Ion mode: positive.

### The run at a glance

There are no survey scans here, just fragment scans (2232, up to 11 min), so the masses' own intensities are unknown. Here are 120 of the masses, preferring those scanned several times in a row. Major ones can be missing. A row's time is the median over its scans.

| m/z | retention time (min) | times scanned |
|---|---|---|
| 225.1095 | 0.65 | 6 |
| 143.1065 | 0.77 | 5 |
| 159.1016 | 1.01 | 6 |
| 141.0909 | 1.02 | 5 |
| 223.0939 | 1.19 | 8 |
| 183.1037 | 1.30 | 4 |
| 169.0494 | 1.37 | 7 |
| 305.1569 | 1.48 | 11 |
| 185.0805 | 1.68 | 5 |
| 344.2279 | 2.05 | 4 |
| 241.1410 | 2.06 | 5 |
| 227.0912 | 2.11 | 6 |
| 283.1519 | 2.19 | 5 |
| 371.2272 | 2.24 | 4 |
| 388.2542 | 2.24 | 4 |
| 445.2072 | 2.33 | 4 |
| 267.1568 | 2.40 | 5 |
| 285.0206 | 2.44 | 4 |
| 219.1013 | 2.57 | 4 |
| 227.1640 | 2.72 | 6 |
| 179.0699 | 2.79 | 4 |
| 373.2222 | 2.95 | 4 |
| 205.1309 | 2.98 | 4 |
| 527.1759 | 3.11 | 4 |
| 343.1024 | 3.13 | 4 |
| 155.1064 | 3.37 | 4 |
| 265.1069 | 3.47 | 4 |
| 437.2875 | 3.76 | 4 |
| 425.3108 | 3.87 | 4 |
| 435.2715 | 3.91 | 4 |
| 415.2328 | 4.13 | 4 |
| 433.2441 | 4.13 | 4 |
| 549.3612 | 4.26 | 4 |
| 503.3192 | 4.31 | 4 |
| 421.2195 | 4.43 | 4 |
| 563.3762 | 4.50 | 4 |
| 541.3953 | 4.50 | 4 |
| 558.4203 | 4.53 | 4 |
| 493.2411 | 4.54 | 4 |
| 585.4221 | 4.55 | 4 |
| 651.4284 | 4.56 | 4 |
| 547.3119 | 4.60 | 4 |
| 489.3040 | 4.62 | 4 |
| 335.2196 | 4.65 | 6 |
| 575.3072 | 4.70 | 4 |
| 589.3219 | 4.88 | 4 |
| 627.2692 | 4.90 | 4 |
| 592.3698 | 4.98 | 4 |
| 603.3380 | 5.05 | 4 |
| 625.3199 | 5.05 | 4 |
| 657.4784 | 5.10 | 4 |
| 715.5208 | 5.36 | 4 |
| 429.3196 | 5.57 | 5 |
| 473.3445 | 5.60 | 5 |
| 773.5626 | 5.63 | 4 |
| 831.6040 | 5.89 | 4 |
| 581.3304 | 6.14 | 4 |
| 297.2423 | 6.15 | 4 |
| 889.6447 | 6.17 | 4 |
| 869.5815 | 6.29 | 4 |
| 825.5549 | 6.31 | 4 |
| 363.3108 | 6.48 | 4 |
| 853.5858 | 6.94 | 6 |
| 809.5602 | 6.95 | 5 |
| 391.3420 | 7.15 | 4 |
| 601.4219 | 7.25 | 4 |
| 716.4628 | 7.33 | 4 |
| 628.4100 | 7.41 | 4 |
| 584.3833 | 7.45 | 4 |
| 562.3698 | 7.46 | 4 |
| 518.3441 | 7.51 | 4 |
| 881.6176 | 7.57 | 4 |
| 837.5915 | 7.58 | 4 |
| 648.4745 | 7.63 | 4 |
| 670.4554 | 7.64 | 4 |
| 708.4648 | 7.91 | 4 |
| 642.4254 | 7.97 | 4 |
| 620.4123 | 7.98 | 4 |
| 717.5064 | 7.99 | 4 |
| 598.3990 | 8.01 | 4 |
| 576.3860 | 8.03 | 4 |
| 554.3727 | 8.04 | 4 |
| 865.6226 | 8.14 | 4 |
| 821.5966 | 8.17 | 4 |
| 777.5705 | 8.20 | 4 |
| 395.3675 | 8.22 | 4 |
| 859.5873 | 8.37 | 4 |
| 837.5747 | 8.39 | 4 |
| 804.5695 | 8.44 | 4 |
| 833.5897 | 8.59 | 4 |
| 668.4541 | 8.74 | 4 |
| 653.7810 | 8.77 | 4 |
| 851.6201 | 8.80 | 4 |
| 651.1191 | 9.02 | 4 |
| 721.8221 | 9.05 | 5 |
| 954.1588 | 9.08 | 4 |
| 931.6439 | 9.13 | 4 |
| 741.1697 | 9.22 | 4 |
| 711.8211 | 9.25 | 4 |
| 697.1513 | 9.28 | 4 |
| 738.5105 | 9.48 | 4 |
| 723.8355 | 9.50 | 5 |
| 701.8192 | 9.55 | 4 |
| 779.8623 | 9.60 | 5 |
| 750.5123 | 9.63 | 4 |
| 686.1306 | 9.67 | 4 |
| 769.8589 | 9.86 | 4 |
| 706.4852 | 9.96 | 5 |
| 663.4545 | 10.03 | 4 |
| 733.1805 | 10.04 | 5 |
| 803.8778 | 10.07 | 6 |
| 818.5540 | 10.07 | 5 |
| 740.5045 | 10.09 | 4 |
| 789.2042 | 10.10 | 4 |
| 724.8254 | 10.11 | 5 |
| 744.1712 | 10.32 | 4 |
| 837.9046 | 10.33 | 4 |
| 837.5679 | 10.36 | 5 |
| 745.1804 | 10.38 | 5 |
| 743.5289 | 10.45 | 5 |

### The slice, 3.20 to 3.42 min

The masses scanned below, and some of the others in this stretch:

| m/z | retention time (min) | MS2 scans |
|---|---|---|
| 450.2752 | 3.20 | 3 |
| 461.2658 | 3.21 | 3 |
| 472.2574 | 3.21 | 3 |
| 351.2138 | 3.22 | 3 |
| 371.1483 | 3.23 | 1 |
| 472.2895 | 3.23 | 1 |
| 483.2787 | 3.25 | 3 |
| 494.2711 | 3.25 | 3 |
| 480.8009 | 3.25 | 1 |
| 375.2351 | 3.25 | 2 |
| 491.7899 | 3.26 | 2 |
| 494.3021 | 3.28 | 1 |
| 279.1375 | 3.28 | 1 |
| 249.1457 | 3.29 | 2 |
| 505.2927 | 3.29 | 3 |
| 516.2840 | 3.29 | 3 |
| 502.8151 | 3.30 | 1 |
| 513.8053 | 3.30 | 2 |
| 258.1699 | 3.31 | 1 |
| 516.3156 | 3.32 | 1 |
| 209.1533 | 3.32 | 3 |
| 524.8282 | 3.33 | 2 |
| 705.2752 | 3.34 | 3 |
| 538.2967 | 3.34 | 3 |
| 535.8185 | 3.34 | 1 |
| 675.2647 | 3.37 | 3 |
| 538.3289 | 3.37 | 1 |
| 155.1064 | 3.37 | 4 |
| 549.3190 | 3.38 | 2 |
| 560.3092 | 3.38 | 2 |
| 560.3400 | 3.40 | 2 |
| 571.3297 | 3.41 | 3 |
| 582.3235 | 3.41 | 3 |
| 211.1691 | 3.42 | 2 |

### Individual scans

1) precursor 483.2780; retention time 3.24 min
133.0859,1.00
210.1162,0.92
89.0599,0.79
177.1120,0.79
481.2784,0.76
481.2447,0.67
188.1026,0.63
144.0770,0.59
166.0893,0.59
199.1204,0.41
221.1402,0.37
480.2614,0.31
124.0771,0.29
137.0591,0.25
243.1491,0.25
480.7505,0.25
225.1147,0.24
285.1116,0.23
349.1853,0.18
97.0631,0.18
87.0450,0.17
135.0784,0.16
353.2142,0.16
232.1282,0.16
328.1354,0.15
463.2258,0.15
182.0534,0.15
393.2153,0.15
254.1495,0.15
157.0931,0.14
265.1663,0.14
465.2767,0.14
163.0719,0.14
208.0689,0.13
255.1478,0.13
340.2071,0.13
By mass alone: 133.0859 C6H13O3+, 89.0599 C4H9O2+.

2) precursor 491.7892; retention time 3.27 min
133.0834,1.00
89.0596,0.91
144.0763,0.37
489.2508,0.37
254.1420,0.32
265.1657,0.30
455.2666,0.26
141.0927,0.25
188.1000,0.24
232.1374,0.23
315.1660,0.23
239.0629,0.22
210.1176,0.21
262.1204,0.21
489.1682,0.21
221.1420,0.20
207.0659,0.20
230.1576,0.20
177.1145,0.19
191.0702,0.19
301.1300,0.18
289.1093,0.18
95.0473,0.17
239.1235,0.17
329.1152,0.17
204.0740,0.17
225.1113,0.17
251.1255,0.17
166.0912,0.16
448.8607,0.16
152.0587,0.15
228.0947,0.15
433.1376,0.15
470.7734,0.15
By mass alone: 144.0763 C5H10N3O2+, 89.0596 C4H9O2+.

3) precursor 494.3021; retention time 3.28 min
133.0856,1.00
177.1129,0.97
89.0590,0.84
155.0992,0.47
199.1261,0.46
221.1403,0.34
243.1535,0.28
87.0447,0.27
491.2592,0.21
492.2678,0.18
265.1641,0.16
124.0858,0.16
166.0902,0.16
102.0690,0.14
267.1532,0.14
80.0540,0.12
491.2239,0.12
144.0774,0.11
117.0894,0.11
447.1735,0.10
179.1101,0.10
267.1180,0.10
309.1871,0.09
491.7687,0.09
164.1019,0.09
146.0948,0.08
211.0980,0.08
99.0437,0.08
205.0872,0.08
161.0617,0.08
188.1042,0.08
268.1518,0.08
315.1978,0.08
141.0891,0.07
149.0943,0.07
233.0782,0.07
By mass alone: 133.0856 C6H13O3+, 99.0437 C5H7O2+, 89.0590 C4H9O2+.

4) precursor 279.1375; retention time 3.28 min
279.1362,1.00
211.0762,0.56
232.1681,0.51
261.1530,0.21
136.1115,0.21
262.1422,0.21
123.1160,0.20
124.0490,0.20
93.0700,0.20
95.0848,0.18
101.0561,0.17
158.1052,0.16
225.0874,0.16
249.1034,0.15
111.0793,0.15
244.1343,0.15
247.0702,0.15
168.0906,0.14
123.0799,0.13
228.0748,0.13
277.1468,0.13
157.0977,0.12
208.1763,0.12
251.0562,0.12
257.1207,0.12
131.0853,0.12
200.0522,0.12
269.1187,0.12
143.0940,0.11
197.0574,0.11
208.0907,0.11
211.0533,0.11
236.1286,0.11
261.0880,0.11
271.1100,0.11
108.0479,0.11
Ion formula C19H19O2+; adduct and structure open. A better scan would help confirm this. Some main peaks are unassigned, so the spectrum may be mixed.

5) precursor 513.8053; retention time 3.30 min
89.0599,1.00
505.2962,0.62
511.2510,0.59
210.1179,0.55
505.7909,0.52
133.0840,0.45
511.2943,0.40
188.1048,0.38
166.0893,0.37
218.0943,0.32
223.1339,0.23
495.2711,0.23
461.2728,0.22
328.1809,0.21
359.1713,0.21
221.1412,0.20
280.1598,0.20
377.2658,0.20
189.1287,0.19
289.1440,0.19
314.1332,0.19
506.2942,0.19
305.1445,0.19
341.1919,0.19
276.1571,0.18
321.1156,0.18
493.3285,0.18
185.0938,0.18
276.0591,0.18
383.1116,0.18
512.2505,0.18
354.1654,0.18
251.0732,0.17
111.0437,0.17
By mass alone: 111.0437 C6H7O2+, 89.0599 C4H9O2+.

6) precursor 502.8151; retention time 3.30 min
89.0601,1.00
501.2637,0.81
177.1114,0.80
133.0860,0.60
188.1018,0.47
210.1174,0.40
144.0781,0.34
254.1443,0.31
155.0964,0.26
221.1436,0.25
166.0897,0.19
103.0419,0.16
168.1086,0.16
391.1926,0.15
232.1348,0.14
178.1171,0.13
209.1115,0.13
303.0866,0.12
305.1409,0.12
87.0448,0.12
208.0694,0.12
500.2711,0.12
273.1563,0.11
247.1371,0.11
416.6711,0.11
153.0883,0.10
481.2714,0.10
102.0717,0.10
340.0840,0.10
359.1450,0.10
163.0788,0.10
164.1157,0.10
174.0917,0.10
By mass alone: 133.0860 C6H13O3+, 89.0601 C4H9O2+.

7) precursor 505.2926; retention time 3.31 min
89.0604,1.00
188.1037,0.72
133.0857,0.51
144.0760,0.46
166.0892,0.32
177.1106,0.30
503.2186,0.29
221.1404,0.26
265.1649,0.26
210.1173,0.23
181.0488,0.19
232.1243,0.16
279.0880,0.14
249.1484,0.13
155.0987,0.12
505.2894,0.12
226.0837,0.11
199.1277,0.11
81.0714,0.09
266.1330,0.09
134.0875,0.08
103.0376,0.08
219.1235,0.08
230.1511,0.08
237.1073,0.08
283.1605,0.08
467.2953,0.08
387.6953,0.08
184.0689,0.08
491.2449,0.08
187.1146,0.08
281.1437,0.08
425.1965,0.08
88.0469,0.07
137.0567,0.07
By mass alone: 144.0760 C5H10N3O2+, 133.0857 C6H13O3+.

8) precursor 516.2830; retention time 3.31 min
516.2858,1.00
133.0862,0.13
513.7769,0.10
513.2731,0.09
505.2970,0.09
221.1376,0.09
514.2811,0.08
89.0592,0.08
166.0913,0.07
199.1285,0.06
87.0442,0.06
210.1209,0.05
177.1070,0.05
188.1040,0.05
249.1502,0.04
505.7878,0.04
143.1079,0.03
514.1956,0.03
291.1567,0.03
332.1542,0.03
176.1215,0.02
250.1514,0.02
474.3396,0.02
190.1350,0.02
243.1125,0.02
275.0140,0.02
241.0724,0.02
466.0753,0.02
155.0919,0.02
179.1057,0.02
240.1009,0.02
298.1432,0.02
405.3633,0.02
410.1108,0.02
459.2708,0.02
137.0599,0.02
Ion formula probably C22H46NO10S+. A better scan would help confirm this.

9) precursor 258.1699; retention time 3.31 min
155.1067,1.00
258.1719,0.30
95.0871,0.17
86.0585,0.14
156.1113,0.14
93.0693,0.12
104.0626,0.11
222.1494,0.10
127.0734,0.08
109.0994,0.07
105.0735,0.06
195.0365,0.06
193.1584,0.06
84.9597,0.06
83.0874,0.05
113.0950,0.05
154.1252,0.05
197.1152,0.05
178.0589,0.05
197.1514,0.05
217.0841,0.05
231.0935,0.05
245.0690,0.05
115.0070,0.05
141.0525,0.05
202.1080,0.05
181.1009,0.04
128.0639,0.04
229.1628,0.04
Ion formula probably C13H24NO4+.
Annotated peaks:
  93.0693: C7H9+
  104.0626: C8H8+•
  113.0950: C7H13O+
  155.1067: C9H15O2+
  202.1080: C9H16NO4+ loss of C4H8
  222.1494: C13H20NO2+ loss of 2 H2O
  258.1719: C13H24NO4+ precursor

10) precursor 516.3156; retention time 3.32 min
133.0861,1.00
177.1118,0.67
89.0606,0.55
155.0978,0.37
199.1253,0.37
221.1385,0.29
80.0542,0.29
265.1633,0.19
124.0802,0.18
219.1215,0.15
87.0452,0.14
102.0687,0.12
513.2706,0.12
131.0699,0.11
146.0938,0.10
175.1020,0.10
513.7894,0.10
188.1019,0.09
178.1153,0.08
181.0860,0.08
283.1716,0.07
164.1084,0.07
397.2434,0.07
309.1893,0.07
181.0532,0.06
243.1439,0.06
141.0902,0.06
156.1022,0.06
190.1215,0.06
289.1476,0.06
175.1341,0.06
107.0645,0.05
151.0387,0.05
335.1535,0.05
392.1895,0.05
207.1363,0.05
Ion formula probably C26H46NO9+. A better scan would help confirm this.
Annotated peaks:
  131.0699: C6H11O3+
  133.0861: C6H13O3+
  141.0902: C8H13O2+
  151.0387: C8H7O3+
  177.1118: C8H17O4+
  181.0860: C10H13O3+
  190.1215: C12H16NO+
  219.1215: C10H19O5+
  221.1385: C10H21O5+
  265.1633: C12H25O6+
  309.1893: C14H29O7+
  392.1895: C17H30NO9+
  397.2434: C18H37O9+

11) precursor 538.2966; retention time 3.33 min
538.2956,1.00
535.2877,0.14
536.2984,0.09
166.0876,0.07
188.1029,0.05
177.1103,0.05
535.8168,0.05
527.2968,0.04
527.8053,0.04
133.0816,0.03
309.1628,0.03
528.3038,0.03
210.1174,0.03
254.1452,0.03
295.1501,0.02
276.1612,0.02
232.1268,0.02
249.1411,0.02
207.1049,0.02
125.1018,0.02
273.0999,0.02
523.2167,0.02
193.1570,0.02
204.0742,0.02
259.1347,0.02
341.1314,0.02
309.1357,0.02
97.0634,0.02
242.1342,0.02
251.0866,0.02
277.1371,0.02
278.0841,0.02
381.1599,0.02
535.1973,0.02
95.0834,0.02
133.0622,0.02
Ion formula probably C26H45NNaO9+. This ion alone may not settle the call.

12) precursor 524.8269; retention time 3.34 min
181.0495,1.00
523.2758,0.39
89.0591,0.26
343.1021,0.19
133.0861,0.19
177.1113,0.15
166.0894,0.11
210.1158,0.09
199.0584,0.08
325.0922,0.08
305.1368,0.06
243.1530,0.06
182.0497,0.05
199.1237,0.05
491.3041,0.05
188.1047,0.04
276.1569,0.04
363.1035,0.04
By mass alone: 133.0861 C6H13O3+, 89.0591 C4H9O2+.

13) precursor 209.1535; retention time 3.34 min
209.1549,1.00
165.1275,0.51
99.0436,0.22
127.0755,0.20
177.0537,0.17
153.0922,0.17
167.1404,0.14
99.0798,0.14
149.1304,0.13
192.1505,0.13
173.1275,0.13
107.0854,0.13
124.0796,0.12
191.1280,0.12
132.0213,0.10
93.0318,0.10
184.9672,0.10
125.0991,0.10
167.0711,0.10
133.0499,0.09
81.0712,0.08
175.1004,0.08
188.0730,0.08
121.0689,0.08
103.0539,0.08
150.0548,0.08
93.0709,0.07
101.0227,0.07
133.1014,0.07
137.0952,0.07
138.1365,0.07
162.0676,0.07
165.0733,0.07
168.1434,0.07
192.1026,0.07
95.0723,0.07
By mass alone: 165.1275 C11H17O+, 133.1014 C10H13+, 127.0755 C7H11O2+, 107.0854 C8H11+. Ranked ion formulas (unconfirmed): C13H21O2+ 0.27.

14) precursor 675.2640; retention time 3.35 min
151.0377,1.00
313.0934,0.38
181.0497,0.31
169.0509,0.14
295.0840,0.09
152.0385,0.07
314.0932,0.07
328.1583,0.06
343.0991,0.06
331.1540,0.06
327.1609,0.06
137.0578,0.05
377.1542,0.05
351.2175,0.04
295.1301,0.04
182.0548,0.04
Ion formula probably C34H43O14+. A better scan would help confirm this.
Ranked candidates for C34H42O14 [M+H]+:
  0.15 COc1cc(CC(CO)C(CO)Cc2ccc(OC3OC(COC(=O)c4ccc(O)c(OC)c4)C(O)C(O)C3O)c(OC)c2)ccc1O
  0.85 none of these
Annotated peaks:
  151.0377: C8H7O3+
  181.0497: C9H9O4+
  331.1540: C19H23O5+
  351.2175: C20H31O5+

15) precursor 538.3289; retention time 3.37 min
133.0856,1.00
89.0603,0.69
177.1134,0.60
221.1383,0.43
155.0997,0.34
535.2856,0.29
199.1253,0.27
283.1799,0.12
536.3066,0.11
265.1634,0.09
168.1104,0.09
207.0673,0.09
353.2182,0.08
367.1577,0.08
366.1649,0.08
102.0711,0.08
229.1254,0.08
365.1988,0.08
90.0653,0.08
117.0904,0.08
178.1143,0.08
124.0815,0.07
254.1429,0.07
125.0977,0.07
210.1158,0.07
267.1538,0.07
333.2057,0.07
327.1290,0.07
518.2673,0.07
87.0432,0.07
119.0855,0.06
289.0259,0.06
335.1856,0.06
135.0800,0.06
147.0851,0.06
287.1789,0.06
By mass alone: 133.0856 C6H13O3+, 119.0855 C9H11+, 87.0432 C4H7O2+.

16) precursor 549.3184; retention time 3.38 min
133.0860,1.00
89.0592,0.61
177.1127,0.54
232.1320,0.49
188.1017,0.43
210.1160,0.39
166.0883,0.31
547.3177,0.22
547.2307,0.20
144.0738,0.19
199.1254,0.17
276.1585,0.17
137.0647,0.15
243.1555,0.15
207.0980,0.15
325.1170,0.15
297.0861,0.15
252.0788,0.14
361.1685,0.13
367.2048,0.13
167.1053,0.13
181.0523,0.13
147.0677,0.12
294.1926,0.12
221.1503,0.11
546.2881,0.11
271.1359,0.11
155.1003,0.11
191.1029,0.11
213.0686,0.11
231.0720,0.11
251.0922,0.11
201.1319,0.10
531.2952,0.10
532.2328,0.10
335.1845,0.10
By mass alone: 133.0860 C6H13O3+, 89.0592 C4H9O2+.

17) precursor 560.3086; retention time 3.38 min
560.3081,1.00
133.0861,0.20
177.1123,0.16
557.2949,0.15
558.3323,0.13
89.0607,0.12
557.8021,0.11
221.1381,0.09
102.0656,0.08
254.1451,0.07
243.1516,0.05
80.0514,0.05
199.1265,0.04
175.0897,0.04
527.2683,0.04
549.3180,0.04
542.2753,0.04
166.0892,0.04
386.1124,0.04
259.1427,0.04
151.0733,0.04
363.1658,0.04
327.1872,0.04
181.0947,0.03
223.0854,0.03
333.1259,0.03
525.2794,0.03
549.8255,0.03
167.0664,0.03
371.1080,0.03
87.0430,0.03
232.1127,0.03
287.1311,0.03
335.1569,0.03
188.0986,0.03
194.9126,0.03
By mass alone: 133.0861 C6H13O3+, 102.0656 C3H8N3O+.

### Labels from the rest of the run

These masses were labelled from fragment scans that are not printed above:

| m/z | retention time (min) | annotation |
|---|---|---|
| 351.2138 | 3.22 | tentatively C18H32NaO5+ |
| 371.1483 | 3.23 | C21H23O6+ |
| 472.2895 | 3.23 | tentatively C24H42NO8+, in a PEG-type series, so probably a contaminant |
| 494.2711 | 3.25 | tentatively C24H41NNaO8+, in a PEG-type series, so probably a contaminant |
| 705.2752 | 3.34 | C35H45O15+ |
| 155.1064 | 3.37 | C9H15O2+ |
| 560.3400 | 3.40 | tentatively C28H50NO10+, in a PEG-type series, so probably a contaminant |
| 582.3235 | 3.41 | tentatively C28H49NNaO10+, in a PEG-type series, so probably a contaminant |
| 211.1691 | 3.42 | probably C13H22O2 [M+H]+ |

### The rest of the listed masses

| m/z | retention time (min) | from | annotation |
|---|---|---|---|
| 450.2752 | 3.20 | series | probably a PEG-type polymer or detergent, one of a series 44.026 Da apart in neutral mass |
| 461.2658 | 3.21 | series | probably a PEG-type polymer or detergent, one of a series 44.026 Da apart in neutral mass |
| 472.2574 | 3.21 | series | probably a PEG-type polymer or detergent, one of a series 44.026 Da apart in neutral mass |
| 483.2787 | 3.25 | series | probably a PEG-type polymer or detergent, one of a series 44.026 Da apart in neutral mass |
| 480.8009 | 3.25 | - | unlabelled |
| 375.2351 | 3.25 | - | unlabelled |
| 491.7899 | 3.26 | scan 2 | unlabelled |
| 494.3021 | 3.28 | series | probably a PEG-type polymer or detergent, one of a series 44.026 Da apart in neutral mass |
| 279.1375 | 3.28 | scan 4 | probably C19H19O2+ (the spectrum may be mixed) |
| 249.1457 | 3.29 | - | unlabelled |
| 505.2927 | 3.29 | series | probably a PEG-type polymer or detergent, one of a series 44.026 Da apart in neutral mass |
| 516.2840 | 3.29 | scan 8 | tentatively C22H46NO10S+, in a PEG-type series, so probably a contaminant |
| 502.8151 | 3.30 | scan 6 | unlabelled |
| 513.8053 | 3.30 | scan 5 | unlabelled |
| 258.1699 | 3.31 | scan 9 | tentatively C13H24NO4+ |
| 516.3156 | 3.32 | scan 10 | tentatively C26H46NO9+, in a PEG-type series, so probably a contaminant |
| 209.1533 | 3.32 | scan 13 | unlabelled |
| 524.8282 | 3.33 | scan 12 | unlabelled |
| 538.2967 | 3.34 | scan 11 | tentatively C26H45NNaO9+, in a PEG-type series, so probably a contaminant |
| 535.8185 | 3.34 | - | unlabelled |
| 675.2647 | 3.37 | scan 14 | tentatively C34H43O14+ |
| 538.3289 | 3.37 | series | probably a PEG-type polymer or detergent, one of a series 44.026 Da apart in neutral mass |
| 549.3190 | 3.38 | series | probably a PEG-type polymer or detergent, one of a series 44.026 Da apart in neutral mass |
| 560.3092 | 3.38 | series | probably a PEG-type polymer or detergent, one of a series 44.026 Da apart in neutral mass |
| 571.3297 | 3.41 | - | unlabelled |